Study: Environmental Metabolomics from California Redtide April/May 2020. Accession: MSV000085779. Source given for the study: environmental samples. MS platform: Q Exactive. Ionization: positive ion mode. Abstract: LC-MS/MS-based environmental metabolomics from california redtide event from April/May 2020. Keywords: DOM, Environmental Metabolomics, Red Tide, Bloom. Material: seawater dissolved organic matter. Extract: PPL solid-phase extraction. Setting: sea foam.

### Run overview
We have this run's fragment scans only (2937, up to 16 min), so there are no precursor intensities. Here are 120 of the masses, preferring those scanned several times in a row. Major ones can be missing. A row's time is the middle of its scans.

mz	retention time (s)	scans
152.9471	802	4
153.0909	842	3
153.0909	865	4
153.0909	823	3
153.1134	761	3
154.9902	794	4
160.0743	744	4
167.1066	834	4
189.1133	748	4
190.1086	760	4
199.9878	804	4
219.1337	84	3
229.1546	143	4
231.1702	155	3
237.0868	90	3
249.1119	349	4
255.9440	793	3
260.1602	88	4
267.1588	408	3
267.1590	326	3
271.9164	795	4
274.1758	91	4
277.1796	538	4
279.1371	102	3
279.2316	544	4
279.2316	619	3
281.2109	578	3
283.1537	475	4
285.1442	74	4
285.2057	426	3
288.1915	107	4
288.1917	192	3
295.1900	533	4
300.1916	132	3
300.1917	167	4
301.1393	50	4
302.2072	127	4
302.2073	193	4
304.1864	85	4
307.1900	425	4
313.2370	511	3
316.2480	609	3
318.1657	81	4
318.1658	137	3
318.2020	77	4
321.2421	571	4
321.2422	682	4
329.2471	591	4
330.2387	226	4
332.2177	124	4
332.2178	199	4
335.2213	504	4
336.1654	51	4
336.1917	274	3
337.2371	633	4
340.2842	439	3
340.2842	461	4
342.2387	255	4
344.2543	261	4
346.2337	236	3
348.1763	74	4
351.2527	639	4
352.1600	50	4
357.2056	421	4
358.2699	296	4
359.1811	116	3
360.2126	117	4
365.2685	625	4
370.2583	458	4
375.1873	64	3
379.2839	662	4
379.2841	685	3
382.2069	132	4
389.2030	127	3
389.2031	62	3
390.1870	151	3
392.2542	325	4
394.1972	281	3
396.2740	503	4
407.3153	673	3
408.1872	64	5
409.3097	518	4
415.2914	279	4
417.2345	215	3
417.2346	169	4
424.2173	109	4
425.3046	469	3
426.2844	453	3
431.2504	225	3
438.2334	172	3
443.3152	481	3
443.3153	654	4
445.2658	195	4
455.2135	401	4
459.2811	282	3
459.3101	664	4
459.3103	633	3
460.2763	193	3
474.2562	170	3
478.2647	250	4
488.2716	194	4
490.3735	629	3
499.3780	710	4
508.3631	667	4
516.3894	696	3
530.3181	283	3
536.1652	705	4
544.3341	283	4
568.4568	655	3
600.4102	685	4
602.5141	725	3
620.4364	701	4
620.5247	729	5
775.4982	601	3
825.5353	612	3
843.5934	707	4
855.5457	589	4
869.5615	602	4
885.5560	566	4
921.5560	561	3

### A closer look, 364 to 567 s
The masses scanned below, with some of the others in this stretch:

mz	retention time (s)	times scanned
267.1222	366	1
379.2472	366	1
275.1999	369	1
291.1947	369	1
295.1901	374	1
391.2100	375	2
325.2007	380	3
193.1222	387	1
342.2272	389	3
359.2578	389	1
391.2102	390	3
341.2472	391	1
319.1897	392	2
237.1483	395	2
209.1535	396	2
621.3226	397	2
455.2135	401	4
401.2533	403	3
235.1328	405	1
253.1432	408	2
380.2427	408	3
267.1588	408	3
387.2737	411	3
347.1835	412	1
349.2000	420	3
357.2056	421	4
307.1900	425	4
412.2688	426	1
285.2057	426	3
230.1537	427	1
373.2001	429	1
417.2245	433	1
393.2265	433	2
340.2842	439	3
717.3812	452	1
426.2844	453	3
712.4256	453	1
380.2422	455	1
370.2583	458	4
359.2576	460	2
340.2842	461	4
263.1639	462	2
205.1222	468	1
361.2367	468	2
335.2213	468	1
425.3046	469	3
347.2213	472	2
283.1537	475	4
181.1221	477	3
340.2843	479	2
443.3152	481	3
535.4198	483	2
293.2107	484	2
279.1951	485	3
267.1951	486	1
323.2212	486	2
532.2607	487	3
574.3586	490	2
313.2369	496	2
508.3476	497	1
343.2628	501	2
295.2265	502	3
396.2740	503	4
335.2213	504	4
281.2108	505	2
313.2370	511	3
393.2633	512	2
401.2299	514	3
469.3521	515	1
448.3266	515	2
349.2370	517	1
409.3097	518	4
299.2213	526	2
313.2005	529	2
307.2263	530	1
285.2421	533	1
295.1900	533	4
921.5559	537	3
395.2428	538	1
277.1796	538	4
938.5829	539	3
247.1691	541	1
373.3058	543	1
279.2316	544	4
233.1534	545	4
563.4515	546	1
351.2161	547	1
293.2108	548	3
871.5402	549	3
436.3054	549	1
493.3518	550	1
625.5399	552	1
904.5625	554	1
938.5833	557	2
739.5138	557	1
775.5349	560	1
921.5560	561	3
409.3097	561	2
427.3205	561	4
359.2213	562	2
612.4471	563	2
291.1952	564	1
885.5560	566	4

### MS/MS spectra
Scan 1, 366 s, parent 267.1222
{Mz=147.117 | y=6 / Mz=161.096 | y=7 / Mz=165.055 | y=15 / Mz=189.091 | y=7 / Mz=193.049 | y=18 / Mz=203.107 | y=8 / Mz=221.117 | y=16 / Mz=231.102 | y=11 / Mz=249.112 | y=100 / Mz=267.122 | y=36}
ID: Likely formula C14H18O5 ([M+H]+, ion C14H19O5+). Estimated probability 0.89.
Assigned peaks: 267.122 precursor | 249.112 C14H17O4+ | 231.102 C14H15O3+ | 221.117 C13H17O3+ | 203.107 C13H15O2+ | 193.049 C10H9O4+ | 189.091 C12H13O2+ | 165.055 C9H9O3+ | 161.096 C11H13O+ | 147.117 C11H15+

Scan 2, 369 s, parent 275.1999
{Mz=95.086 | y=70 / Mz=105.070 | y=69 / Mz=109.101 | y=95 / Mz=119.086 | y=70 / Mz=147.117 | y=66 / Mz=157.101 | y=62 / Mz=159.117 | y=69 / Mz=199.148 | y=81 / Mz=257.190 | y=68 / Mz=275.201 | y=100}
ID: Composition C18H27O2+; not identified further. Estimated probability 1.00.
Assigned peaks: 275.201 precursor | 257.190 C18H25O+ | 199.148 C15H19+ | 159.117 C12H15+ | 157.101 C12H13+ | 147.117 C11H15+ | 119.086 C9H11+ | 109.101 C8H13+ | 105.070 C8H9+ | 95.086 C7H11+

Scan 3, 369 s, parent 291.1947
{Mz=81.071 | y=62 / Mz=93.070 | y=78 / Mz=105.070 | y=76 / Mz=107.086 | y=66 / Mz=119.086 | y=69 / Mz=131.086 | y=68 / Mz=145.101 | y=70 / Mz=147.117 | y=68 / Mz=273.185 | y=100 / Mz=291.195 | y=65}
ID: Level 3: related to the [M+H-2H2O]+ ion of Dihydroartemisinin, CC1CCC2C(C)C(O)OC3OC4(C)CCC1C32OO4, with +C3H6 (+42.0470 Da). Ion formula C18H27O3+. The link is tentative.
Assigned peaks: 291.195 precursor | 273.185 C18H25O2+ | 147.117 C11H15+ | 119.086 C9H11+ | 107.086 C8H11+ | 105.070 C8H9+ | 93.070 C7H9+ | 81.071 C6H9+

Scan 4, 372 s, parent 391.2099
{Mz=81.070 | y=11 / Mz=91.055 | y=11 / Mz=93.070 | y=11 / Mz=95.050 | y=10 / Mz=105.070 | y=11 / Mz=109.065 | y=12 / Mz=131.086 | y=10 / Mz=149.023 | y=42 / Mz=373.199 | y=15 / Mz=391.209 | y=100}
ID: Neutral losses: H2O to 373.199. Low-mass fragments fit 109.065 C7H9O+, 105.070 C8H9+, 95.050 C6H7O+, 93.070 C7H9+, 91.055 C7H7+. Commonly read as 91.055 (benzyl or tropylium), though other structures fit. Formula: undetermined. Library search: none.

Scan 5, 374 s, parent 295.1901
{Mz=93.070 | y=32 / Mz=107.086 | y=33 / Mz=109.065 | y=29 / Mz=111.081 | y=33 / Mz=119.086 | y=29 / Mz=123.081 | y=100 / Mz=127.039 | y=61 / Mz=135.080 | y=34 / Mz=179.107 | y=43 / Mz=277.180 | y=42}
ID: Likely formula C17H26O4 ([M+H]+, ion C17H27O4+). Estimated probability 0.84.
Assigned peaks: 277.180 C17H25O3+ | 179.107 C11H15O2+ | 135.080 C9H11O+ | 127.039 C6H7O3+ | 119.086 C9H11+ | 111.081 C7H11O+ | 109.065 C7H9O+ | 107.086 C8H11+ | 93.070 C7H9+

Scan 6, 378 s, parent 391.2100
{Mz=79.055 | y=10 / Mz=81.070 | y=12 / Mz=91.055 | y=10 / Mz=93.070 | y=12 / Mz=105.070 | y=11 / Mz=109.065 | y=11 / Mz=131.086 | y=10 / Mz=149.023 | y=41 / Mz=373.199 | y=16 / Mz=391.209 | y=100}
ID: Neutral losses: H2O to 373.199. Low-mass fragments fit 109.065 C7H9O+, 105.070 C8H9+, 93.070 C7H9+, 91.055 C7H7+. Commonly read as 91.055 (benzyl or tropylium), though other structures fit. Formula: undetermined. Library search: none.

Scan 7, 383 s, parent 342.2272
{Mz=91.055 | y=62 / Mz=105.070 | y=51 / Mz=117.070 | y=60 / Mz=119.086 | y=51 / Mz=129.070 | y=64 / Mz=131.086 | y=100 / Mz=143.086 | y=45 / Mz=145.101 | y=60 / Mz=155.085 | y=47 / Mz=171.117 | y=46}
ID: Likely formula C18H28O5 ([M+NH4]+, ion C18H32NO5+). Estimated probability 0.99.
Assigned peaks: 171.117 C13H15+ | 155.085 C12H11+ | 143.086 C11H11+ | 129.070 C10H9+ | 119.086 C9H11+ | 117.070 C9H9+ | 105.070 C8H9+ | 91.055 C7H7+

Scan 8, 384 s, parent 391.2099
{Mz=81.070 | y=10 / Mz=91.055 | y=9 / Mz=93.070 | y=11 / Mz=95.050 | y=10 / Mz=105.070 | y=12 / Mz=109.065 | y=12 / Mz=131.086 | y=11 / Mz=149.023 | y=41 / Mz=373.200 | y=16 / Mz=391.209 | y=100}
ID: Ion formula probably C20H32NaO6+. Another ion of the same compound would help confirm this. Estimated probability 0.65.
Assigned peaks: 391.209 precursor | 373.200 C20H30NaO5+ | 149.023 C8H5O3+ | 109.065 C7H9O+ | 105.070 C8H9+ | 95.050 C6H7O+ | 93.070 C7H9+ | 91.055 C7H7+ | 81.070 C6H9+

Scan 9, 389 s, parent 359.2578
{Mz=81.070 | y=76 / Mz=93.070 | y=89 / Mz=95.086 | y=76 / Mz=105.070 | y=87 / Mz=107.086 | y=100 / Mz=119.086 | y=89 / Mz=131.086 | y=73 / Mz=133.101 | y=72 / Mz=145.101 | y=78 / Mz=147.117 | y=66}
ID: Composition C23H35O3+; not identified further. Estimated probability 1.00.
Assigned peaks: 147.117 C11H15+ | 119.086 C9H11+ | 107.086 C8H11+ | 105.070 C8H9+ | 95.086 C7H11+ | 93.070 C7H9+ | 81.070 C6H9+

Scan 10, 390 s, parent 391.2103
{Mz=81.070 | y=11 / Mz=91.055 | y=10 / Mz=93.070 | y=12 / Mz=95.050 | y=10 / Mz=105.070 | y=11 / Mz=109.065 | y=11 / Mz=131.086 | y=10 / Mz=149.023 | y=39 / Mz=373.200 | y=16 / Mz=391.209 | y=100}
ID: Ion formula probably C20H32NaO6+. Another ion of the same compound would help confirm this. Estimated probability 0.64.
Assigned peaks: 391.209 precursor | 373.200 C20H30NaO5+ | 149.023 C8H5O3+ | 109.065 C7H9O+ | 105.070 C8H9+ | 95.050 C6H7O+ | 93.070 C7H9+ | 91.055 C7H7+ | 81.070 C6H9+

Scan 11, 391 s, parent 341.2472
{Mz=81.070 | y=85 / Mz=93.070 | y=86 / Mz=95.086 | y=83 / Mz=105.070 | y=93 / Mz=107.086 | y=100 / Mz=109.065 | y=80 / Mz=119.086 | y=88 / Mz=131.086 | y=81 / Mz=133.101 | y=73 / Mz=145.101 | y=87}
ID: Composition C23H33O2+; not identified further. Estimated probability 1.00.
Assigned peaks: 119.086 C9H11+ | 109.065 C7H9O+ | 107.086 C8H11+ | 105.070 C8H9+ | 95.086 C7H11+ | 93.070 C7H9+ | 81.070 C6H9+

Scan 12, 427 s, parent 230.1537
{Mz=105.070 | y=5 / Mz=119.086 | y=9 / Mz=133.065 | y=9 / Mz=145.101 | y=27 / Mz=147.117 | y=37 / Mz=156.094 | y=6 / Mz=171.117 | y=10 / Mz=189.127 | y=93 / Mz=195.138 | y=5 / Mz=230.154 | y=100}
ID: Composition C15H20NO+; not identified further. Estimated probability 0.98.
Assigned peaks: 230.154 precursor | 189.127 C13H17O+ | 171.117 C13H15+ | 147.117 C11H15+ | 133.065 C9H9O+ | 119.086 C9H11+ | 105.070 C8H9+

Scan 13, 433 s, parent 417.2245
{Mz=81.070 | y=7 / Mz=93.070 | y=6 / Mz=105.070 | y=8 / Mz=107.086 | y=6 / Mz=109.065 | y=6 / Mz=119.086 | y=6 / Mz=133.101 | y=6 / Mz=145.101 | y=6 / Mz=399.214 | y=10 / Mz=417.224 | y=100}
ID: Likely formula C22H34O6 ([M+Na]+, ion C22H34NaO6+). Estimated probability 0.98.
Assigned peaks: 417.224 precursor | 399.214 C22H32NaO5+ | 119.086 C9H11+ | 109.065 C7H9O+ | 107.086 C8H11+ | 105.070 C8H9+ | 93.070 C7H9+ | 81.070 C6H9+
Ranked candidates for C22H34O6 [M+Na]+: CCC(O)C=CC1OC(C(O)CC=CCC=CCC=CCCC(=O)O)CC1O: 0.07 | delta18-13-NeuroF, CCC(O)C=CC(O)C1CC(O)C(CC=CCC=CCC=CCCC(=O)O)O1: 0.05 | CCC=CCC(O)C=CC1OC(C(O)CC=CCC=CCCC(=O)O)CC1O: 0.05 | CCC=CCC(O)C1CC(O)C(C=CC(O)CC=CCC=CCCC(=O)O)O1: 0.05 | not listed: 0.78

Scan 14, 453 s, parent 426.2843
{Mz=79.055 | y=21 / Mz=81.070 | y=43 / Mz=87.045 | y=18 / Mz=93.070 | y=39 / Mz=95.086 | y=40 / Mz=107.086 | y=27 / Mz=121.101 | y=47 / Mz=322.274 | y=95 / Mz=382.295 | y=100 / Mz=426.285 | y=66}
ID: Ion formula probably C23H40NO6+. Estimated probability 0.59.
Assigned peaks: 426.285 precursor | 382.295 C22H40NO4+ | 322.274 C20H36NO2+ | 107.086 C8H11+ | 95.086 C7H11+ | 93.070 C7H9+ | 87.045 C4H7O2+ | 81.070 C6H9+ | 79.055 C6H7+

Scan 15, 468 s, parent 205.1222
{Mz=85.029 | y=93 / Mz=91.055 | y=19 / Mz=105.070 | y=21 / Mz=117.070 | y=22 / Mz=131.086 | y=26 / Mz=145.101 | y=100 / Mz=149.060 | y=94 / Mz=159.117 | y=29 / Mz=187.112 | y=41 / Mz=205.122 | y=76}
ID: Composition C13H17O2+; not identified further. Estimated probability 1.00.
Assigned peaks: 205.122 precursor | 187.112 C13H15O+ | 159.117 C12H15+ | 149.060 C9H9O2+ | 117.070 C9H9+ | 105.070 C8H9+ | 91.055 C7H7+ | 85.029 C4H5O2+

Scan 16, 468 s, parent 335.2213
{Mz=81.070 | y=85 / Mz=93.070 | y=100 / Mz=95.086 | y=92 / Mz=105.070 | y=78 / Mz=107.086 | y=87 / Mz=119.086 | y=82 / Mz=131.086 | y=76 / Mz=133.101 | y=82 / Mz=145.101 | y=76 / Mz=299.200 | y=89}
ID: Composition C20H31O4+; not identified further. Estimated probability 1.00.
Assigned peaks: 299.200 C20H27O2+ | 119.086 C9H11+ | 107.086 C8H11+ | 105.070 C8H9+ | 95.086 C7H11+ | 93.070 C7H9+ | 81.070 C6H9+

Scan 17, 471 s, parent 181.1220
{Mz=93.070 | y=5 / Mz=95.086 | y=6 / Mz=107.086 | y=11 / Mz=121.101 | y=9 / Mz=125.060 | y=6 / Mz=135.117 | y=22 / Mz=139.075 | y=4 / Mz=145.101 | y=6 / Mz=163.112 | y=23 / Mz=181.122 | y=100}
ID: Level 2: Dihydroactinidiolide | C11H16O2 | [M+H]+ | CC1(C)CCCC2(C)OC(=O)C=C12.
Assigned peaks: 181.122 precursor | 163.112 C11H15O+ | 139.075 C8H11O2+ | 135.117 C10H15+ | 125.060 C7H9O2+ | 107.086 C8H11+ | 95.086 C7H11+ | 93.070 C7H9+

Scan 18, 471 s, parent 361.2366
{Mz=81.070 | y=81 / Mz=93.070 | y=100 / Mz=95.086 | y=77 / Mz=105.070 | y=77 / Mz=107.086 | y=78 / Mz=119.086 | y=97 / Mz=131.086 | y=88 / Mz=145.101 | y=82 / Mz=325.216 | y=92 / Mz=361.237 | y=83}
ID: Composition C22H33O4+; not identified further. Estimated probability 1.00.
Assigned peaks: 361.237 precursor | 325.216 C22H29O2+ | 119.086 C9H11+ | 107.086 C8H11+ | 105.070 C8H9+ | 95.086 C7H11+ | 93.070 C7H9+ | 81.070 C6H9+

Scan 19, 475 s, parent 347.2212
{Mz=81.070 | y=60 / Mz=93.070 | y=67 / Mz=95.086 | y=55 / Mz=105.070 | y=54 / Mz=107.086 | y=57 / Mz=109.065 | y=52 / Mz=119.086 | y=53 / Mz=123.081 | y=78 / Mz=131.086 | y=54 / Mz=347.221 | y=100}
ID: Likely formula C21H30O4 ([M+H]+, ion C21H31O4+). Estimated probability 0.85.
Assigned peaks: 347.221 precursor | 119.086 C9H11+ | 109.065 C7H9O+ | 107.086 C8H11+ | 105.070 C8H9+ | 95.086 C7H11+ | 93.070 C7H9+ | 81.070 C6H9+

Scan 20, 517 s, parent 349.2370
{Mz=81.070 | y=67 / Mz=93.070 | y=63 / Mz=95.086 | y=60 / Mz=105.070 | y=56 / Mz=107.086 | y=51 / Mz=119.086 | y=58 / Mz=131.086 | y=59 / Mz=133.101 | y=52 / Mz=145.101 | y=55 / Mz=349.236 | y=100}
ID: Likely formula C21H32O4 ([M+H]+, ion C21H33O4+). Estimated probability 0.84.
Assigned peaks: 349.236 precursor | 119.086 C9H11+ | 107.086 C8H11+ | 105.070 C8H9+ | 95.086 C7H11+ | 93.070 C7H9+ | 81.070 C6H9+

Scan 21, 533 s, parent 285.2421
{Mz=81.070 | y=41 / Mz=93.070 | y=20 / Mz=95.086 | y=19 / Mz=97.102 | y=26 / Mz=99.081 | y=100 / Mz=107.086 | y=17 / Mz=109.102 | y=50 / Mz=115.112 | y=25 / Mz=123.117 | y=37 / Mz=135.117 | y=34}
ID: Likely formula C17H32O3 ([M+H]+, ion C17H33O3+). Estimated probability 0.85.
Assigned peaks: 135.117 C10H15+ | 123.117 C9H15+ | 115.112 C7H15O+ | 109.102 C8H13+ | 107.086 C8H11+ | 99.081 C6H11O+ | 97.102 C7H13+ | 95.086 C7H11+ | 93.070 C7H9+ | 81.070 C6H9+

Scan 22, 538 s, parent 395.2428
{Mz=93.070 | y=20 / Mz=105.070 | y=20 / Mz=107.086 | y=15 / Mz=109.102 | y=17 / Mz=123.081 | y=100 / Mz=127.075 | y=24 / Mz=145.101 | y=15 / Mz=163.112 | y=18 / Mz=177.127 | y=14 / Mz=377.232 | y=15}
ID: Likely formula C22H34O6 ([M+H]+, ion C22H35O6+). Estimated probability 0.85.
Assigned peaks: 377.232 C22H33O5+ | 177.127 C12H17O+ | 163.112 C11H15O+ | 127.075 C7H11O2+ | 109.102 C8H13+ | 107.086 C8H11+ | 105.070 C8H9+ | 93.070 C7H9+

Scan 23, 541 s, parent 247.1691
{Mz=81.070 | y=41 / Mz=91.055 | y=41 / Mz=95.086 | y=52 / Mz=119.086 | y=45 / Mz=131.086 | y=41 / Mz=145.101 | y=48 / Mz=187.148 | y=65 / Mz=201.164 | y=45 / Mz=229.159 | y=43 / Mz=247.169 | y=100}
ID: Composition C16H23O2+; not identified further. Estimated probability 1.00.
Assigned peaks: 247.169 precursor | 229.159 C16H21O+ | 201.164 C15H21+ | 187.148 C14H19+ | 119.086 C9H11+ | 95.086 C7H11+ | 91.055 C7H7+ | 81.070 C6H9+

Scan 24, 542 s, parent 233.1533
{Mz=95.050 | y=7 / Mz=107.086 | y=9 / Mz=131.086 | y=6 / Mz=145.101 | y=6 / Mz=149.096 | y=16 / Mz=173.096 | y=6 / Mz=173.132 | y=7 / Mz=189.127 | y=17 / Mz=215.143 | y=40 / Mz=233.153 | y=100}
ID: Composition C15H21O2+; not identified further. Estimated probability 1.00. Likely class: Prenol lipids.
Assigned peaks: 233.153 precursor | 215.143 C15H19O+ | 189.127 C13H17O+ | 173.132 C13H17+ | 173.096 C12H13O+ | 149.096 C10H13O+ | 107.086 C8H11+ | 95.050 C6H7O+

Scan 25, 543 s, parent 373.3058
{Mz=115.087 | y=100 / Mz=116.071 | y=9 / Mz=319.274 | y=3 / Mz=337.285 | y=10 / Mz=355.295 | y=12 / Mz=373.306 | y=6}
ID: Likely formula C20H40N2O4 ([M+H]+, ion C20H41N2O4+). Estimated probability 1.00. Likely class: Carboxylic acids and derivatives.
Assigned peaks: 373.306 precursor | 355.295 C20H39N2O3+ | 337.285 C20H37N2O2+ | 116.071 C5H10NO2+ | 115.087 C5H11N2O+

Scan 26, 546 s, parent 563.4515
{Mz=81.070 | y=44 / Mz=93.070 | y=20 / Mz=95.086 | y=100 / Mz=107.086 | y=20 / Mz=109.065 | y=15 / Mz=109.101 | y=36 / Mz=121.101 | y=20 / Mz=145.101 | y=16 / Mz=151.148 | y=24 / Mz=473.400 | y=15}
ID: Low-mass fragments fit 151.148 C11H19+, 109.101 C8H13+, 109.065 C7H9O+, 107.086 C8H11+, 95.086 C7H11+, 93.070 C7H9+. Formula: undetermined. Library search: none.

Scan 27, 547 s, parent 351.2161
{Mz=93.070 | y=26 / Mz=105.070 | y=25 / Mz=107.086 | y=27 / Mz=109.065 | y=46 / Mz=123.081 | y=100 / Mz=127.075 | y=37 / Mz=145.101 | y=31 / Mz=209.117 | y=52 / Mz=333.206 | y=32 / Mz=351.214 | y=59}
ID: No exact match. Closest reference: FA 18:2;O3 ([M+H-2H2O]+ 293.2111), shifted by +58.0055 (+C2H2O2). That gives C20H31O5+. The link is tentative.
Assigned peaks: 351.214 precursor | 333.206 C20H29O4+ | 209.117 C12H17O3+ | 127.075 C7H11O2+ | 109.065 C7H9O+ | 107.086 C8H11+ | 105.070 C8H9+ | 93.070 C7H9+

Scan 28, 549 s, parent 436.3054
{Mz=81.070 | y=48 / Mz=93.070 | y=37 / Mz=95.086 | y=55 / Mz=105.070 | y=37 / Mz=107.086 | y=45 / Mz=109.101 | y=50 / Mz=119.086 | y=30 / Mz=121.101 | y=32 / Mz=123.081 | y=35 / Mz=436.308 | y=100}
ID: Composition C25H42NO5+; not identified further. Estimated probability 0.99. Likely class: Prenol lipids.
Assigned peaks: 436.308 precursor | 119.086 C9H11+ | 109.101 C8H13+ | 107.086 C8H11+ | 105.070 C8H9+ | 95.086 C7H11+ | 93.070 C7H9+ | 81.070 C6H9+

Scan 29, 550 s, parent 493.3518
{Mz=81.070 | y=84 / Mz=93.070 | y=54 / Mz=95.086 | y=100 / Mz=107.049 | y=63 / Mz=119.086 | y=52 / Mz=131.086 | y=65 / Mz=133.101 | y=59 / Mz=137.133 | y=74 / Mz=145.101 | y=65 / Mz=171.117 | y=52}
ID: Likely formula C29H48O6 ([M+H]+, ion C29H49O6+). Estimated probability 0.85.
Assigned peaks: 171.117 C13H15+ | 137.133 C10H17+ | 119.086 C9H11+ | 107.049 C7H7O+ | 95.086 C7H11+ | 93.070 C7H9+ | 81.070 C6H9+

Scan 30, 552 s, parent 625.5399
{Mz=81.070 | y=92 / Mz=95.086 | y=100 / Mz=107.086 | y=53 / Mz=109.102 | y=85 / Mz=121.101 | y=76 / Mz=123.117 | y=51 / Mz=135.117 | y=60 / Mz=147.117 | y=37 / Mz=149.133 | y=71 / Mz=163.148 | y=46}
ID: Low-mass fragments fit 163.148 C12H19+, 149.133 C11H17+, 147.117 C11H15+, 135.117 C10H15+, 123.117 C9H15+, 109.102 C8H13+, 107.086 C8H11+, 95.086 C7H11+. Formula: undetermined. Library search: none.

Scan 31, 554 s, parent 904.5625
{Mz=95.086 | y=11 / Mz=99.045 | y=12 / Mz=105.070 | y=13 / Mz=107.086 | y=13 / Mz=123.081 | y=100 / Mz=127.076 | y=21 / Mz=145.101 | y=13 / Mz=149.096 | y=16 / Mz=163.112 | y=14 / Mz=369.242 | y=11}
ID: Likely formula C46H78O16 ([M+NH4]+, ion C46H82NO16+). Estimated probability 0.94.
Assigned peaks: 369.242 C24H33O3+ | 163.112 C11H15O+ | 149.096 C10H13O+ | 127.076 C7H11O2+ | 107.086 C8H11+ | 105.070 C8H9+ | 99.045 C5H7O2+ | 95.086 C7H11+

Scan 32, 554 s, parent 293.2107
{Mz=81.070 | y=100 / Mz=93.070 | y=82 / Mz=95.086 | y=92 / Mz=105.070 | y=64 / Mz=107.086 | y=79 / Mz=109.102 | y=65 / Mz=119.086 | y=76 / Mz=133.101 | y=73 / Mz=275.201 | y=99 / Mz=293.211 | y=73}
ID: Likely formula C18H28O3 ([M+H]+, ion C18H29O3+). Estimated probability 0.84.
Assigned peaks: 293.211 precursor | 275.201 C18H27O2+ | 119.086 C9H11+ | 109.102 C8H13+ | 107.086 C8H11+ | 105.070 C8H9+ | 95.086 C7H11+ | 93.070 C7H9+ | 81.070 C6H9+
Ranked candidates for C18H28O3 [M+H]+: FA 18:4+1O, CCC=CCC1C(=O)C=CC1CCCCCCCC(=O)O: 0.07 | 12,13(S)-EOTrE, CCC=CCC1OC1=CC=CCCCCCCCC(=O)O: 0.03 | not listed: 0.90

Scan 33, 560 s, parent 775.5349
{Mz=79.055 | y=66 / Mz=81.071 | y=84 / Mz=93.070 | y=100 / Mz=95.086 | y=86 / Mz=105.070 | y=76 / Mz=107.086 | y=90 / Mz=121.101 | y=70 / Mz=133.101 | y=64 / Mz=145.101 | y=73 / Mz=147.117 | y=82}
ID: Composition C45H75O10+; not identified further. Estimated probability 0.93.
Assigned peaks: 147.117 C11H15+ | 107.086 C8H11+ | 105.070 C8H9+ | 95.086 C7H11+ | 93.070 C7H9+ | 81.071 C6H9+ | 79.055 C6H7+

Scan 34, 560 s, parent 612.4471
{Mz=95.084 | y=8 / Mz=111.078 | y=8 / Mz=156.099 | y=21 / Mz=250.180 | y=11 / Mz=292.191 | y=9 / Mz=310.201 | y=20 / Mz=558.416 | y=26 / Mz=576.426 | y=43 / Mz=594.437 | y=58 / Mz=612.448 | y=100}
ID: Composition C34H62NO8+; not identified further. Estimated probability 0.99.
Assigned peaks: 612.448 precursor | 594.437 C34H60NO7+ | 576.426 C34H58NO6+ | 558.416 C34H56NO5+ | 310.201 C17H28NO4+ | 292.191 C17H26NO3+ | 250.180 C15H24NO2+

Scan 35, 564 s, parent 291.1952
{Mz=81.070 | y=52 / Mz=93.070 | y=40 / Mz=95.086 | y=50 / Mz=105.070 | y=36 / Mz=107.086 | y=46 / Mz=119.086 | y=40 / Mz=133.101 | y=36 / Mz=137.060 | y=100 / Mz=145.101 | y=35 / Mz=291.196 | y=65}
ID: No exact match. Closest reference: FA 18:4+1O, CCC=CCC1C(=O)C=CC1CCCCCCCC(=O)O ([M+H-H2O]+ 275.2006), shifted by +15.9949 (+O). Ion formula C18H27O3+. The formula is firmer than the structure.
Assigned peaks: 291.196 precursor | 137.060 C8H9O2+ | 119.086 C9H11+ | 107.086 C8H11+ | 105.070 C8H9+ | 95.086 C7H11+ | 93.070 C7H9+ | 81.070 C6H9+

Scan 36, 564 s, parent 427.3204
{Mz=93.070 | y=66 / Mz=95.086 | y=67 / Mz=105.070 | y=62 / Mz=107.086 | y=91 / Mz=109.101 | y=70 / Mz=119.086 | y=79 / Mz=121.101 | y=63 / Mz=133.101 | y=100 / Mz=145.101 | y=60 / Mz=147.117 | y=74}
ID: Composition C28H43O3+; not identified further. Estimated probability 1.00.
Assigned peaks: 147.117 C11H15+ | 119.086 C9H11+ | 109.101 C8H13+ | 107.086 C8H11+ | 105.070 C8H9+ | 95.086 C7H11+ | 93.070 C7H9+

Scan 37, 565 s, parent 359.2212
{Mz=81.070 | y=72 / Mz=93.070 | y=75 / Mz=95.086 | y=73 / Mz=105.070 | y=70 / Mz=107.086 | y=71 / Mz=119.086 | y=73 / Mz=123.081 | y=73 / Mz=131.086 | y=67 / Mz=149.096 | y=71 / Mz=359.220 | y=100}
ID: Formula C22H30O4, ion [M+H]+. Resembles Canrenoic acid (CC12CCC(=O)C=C1C=CC1C2CCC2(C)C1CCC2(O)CCC(=O)O) but not peak for peak; possibly an isomer. Class: Lipids and lipid-like molecules / Steroids and steroid derivatives.
Assigned peaks: 359.220 precursor | 149.096 C10H13O+ | 119.086 C9H11+ | 107.086 C8H11+ | 105.070 C8H9+ | 95.086 C7H11+ | 93.070 C7H9+ | 81.070 C6H9+

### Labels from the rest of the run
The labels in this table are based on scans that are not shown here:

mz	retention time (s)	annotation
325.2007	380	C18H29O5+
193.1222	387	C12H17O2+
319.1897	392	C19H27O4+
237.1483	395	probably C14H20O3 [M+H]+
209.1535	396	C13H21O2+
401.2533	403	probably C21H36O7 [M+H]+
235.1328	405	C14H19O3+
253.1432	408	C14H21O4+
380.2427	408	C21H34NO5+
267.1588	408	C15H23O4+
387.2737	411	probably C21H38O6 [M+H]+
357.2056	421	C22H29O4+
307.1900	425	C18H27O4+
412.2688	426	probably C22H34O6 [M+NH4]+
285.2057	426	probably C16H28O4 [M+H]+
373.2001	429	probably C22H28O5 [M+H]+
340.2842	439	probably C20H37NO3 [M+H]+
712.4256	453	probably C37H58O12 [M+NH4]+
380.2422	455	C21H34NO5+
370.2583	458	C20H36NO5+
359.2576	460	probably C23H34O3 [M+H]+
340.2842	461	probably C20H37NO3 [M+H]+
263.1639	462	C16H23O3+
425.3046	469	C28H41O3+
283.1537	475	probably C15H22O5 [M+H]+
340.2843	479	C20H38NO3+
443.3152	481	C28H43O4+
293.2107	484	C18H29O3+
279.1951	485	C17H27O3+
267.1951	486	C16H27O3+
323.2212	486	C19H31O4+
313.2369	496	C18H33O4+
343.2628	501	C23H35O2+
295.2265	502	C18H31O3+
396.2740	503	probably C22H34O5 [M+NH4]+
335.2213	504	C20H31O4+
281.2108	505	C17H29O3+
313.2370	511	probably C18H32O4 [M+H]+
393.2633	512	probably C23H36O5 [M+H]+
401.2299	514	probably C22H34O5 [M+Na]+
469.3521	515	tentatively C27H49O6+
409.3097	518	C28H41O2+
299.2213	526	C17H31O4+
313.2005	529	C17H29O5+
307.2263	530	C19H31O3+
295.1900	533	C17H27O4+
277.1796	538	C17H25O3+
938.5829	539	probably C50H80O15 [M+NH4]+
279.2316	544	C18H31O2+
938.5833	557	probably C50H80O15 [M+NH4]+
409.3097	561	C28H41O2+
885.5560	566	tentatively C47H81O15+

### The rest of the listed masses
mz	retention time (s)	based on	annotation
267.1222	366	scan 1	probably C14H18O5 [M+H]+
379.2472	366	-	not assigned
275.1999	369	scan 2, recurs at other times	C18H27O2+ (perhaps background, or a peak's tail)
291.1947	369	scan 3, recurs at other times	C18H27O3+ (perhaps background, or a peak's tail)
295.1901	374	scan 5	probably C17H26O4 [M+H]+
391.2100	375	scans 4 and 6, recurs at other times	not assigned (perhaps background, or a peak's tail)
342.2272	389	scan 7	probably C18H28O5 [M+NH4]+
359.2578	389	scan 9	C23H35O3+
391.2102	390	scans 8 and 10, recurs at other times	tentatively C20H32NaO6+ (perhaps background, or a peak's tail)
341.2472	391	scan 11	C23H33O2+
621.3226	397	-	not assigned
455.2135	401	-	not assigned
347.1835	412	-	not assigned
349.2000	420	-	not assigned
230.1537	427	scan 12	C15H20NO+
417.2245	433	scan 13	probably C22H34O6 [M+Na]+
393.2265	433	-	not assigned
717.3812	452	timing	probably [M+Na]+ of the molecule that gives 712.4256 (C37H58O12)
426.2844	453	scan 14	tentatively C23H40NO6+
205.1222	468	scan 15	C13H17O2+
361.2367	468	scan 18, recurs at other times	C22H33O4+ (perhaps background, or a peak's tail)
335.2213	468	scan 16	C20H31O4+
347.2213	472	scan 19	probably C21H30O4 [M+H]+
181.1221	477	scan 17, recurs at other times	putatively Dihydroactinidiolide, C11H16O2 [M+H]+ (perhaps background, or a peak's tail)
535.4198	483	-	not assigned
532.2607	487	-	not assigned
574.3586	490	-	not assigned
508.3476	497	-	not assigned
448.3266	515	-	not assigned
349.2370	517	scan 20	probably C21H32O4 [M+H]+
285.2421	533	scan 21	probably C17H32O3 [M+H]+
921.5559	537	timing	probably [M+H]+ of the molecule that gives 938.5829 (C50H80O15)
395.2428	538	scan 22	probably C22H34O6 [M+H]+
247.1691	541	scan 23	C16H23O2+
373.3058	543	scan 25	probably C20H40N2O4 [M+H]+
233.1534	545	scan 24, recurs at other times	C15H21O2+ (perhaps background, or a peak's tail)
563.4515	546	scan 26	not assigned
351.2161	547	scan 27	C20H31O5+
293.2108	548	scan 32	probably C18H28O3 [M+H]+
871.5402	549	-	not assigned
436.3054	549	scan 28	C25H42NO5+
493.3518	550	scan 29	probably C29H48O6 [M+H]+
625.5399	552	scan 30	not assigned
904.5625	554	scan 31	probably C46H78O16 [M+NH4]+
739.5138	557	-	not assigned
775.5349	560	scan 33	C45H75O10+
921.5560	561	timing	probably [M+H]+ of the molecule that gives 938.5833 (C50H80O15)
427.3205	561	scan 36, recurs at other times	C28H43O3+ (perhaps background, or a peak's tail)
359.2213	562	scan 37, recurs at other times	tentatively Canrenoic acid or an isomer, C22H30O4 [M+H]+ (perhaps background, or a peak's tail)
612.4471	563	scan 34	C34H62NO8+
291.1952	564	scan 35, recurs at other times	C18H27O3+ (perhaps background, or a peak's tail)

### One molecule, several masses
- At 453 s, 2 masses probably come from one molecule, C37H58O12: 712.4256 [M+NH4]+ and 717.3812 [M+Na]+.
- At 539 s, 2 masses probably come from one molecule, C50H80O15: 938.5829 [M+NH4]+ and 921.5559 [M+H]+.
- At 557 s, 2 masses probably come from one molecule, C50H80O15: 938.5833 [M+NH4]+ and 921.5560 [M+H]+.